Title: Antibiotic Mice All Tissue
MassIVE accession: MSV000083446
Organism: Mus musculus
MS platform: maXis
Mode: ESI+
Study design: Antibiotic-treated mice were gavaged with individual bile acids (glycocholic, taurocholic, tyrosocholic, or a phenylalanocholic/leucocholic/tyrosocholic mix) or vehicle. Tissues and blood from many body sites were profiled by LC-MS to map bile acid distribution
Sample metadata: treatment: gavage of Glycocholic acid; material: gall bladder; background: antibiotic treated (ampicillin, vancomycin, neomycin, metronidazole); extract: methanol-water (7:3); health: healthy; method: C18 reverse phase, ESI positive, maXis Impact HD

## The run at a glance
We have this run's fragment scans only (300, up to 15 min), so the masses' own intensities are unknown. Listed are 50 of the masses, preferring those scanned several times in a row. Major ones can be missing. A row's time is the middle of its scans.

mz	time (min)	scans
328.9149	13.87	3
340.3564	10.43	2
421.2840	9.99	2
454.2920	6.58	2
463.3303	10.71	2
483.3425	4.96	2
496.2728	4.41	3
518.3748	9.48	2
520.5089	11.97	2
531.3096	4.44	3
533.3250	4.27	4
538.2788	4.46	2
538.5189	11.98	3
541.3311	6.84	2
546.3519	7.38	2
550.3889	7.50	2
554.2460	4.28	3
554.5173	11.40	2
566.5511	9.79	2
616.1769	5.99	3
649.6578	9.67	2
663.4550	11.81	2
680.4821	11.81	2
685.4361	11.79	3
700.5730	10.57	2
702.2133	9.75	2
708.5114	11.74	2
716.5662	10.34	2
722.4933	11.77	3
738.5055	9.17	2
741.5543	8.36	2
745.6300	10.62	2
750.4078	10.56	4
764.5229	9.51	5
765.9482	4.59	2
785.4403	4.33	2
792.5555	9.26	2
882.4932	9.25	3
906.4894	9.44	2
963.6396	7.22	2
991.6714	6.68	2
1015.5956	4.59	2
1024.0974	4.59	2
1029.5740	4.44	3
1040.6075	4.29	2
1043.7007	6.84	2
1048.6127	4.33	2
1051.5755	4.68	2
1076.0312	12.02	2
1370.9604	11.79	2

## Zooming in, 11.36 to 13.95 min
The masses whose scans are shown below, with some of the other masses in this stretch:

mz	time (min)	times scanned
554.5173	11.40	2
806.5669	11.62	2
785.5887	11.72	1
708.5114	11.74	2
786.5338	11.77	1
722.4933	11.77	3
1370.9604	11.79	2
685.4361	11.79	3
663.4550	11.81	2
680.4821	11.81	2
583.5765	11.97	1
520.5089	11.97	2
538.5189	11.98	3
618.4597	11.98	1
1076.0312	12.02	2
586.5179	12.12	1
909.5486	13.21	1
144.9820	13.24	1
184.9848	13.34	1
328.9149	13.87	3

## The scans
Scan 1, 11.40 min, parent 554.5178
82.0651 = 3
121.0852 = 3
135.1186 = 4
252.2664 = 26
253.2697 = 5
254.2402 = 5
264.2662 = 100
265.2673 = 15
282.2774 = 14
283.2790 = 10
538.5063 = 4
Ion C34H68NO4+, likely [M+H]+ of C34H67NO4; structure open.
Peak formulas, by exact mass: 252.2664 C17H34N+; 264.2662 C18H34N+; 282.2774 C18H36NO+

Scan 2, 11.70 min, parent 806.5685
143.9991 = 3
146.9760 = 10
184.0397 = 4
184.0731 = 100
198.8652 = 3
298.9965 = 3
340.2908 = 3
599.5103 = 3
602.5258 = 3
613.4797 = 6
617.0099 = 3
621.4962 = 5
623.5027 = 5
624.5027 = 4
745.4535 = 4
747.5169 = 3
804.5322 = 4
Ion C46H81NO8P+, likely [M+H]+ of C46H80NO8P; structure open. Likely class: Glycerophospholipids.
Peak formulas, by exact mass: 184.0397 C11H6NO2+; 184.0731 C5H15NO4P+; 621.4962 C38H70O4P+

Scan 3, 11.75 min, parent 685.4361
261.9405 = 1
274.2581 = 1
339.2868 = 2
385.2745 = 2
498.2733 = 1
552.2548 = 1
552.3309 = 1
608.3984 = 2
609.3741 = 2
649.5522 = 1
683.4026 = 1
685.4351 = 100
Tentative composition C42H63NaO4P+. Another ion of the same compound would help confirm this.

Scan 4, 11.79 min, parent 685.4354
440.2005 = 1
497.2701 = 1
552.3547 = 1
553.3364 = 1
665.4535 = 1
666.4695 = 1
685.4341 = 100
Tentative composition C42H63NaO4P+. Another ion of the same compound would help confirm this.

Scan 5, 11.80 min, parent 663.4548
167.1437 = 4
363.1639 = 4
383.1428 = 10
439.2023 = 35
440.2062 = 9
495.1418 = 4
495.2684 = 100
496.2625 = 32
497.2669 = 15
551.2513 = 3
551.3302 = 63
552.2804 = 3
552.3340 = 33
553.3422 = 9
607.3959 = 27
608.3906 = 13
[M+H]+, C42H63O4P, CC(C)(C)c1ccc(OP(=O)(Oc2ccc(C(C)(C)C)cc2C(C)(C)C)Oc2ccc(C(C)(C)C)cc2C(C)(C)C)c(C(C)(C)C)c1, Tris(2,4-di-tert-butylphenyl)phosphate [level 2].
Peak formulas, by exact mass: 439.2023 C26H32O4P+; 495.2684 C30H40O4P+; 551.3302 C34H48O4P+; 552.3340 C34H49O4P+•

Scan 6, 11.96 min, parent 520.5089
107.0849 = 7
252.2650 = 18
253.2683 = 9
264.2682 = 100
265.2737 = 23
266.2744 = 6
Ion formula C34H66NO2+; adduct and structure open.
Peak formulas, by exact mass: 107.0849 C8H11+; 264.2682 C18H34N+

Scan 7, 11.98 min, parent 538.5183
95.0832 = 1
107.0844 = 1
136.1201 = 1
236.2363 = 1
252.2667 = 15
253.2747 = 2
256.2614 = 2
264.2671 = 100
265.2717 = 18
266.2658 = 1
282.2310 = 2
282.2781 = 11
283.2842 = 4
ceramide; Cer 18:1;O2/16:0; C34H67NO3; [M+H]+. Double-bond positions are not determined.
Peak formulas, by exact mass: 252.2667 C17H34N+; 264.2671 C18H34N+; 282.2781 C18H36NO+

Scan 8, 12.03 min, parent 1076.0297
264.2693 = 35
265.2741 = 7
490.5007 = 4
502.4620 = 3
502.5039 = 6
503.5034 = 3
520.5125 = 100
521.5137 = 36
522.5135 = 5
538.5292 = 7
Elutes with scan 7, and together they fit one molecule, C34H67NO3, as [M+H]+ there and [2M+H]+ here. The ion is then C68H135N2O6+.

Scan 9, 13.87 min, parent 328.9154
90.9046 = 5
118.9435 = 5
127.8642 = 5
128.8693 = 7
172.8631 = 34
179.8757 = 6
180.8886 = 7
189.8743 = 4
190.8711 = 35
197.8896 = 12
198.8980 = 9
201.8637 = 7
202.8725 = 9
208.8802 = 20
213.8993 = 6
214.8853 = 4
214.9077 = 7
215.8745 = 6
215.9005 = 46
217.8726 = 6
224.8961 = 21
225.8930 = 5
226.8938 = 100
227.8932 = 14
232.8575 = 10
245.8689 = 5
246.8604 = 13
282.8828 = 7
Reads as inorganic or metal-containing ion.

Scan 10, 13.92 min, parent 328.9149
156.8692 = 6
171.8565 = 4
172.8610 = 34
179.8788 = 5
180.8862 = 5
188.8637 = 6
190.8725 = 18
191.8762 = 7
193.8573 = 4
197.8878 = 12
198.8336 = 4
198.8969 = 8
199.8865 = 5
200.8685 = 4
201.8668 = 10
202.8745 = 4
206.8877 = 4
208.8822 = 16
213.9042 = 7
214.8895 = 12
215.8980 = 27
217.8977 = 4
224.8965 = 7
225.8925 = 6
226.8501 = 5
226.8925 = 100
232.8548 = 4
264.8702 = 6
Reads as inorganic or metal-containing ion.

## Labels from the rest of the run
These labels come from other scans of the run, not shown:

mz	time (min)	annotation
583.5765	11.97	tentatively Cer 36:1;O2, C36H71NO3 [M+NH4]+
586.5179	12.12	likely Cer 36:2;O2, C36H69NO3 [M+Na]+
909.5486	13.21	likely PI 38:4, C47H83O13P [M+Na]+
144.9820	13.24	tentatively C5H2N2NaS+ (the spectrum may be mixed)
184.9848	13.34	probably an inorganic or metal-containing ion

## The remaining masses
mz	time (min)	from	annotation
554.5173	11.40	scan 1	probably C34H67NO4 [M+H]+
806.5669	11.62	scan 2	probably C46H80NO8P [M+H]+
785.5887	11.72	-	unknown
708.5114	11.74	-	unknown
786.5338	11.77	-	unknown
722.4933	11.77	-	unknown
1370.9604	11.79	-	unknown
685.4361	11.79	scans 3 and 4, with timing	probably [M+Na]+ of the molecule that gives 663.4550 (putatively Tris(2,4-di-tert-butylphenyl)phosphate), usually a lab contaminant
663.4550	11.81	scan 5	putatively Tris(2,4-di-tert-butylphenyl)phosphate, C42H63O4P [M+H]+, usually a lab contaminant
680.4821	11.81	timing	probably [M+NH4]+ of the molecule that gives 663.4550 (putatively Tris(2,4-di-tert-butylphenyl)phosphate), usually a lab contaminant
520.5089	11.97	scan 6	C34H66NO2+
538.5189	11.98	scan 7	Cer 18:1;O2/16:0, C34H67NO3 [M+H]+
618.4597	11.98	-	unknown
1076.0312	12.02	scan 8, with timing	probably [2M+H]+ of the molecule that gives 538.5189 (Cer 18:1;O2/16:0)
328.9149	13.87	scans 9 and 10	probably an inorganic or metal-containing ion

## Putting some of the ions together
- At 11.81 min, 3 masses probably come from one molecule, putatively Tris(2,4-di-tert-butylphenyl)phosphate (C42H63O4P), usually a lab contaminant: 663.4550 [M+H]+, 685.4361 [M+Na]+ and 680.4821 [M+NH4]+.
- At 11.98 min, 2 masses probably come from one molecule, Cer 18:1;O2/16:0 (C34H67NO3): 538.5189 [M+H]+ and 1076.0312 [2M+H]+.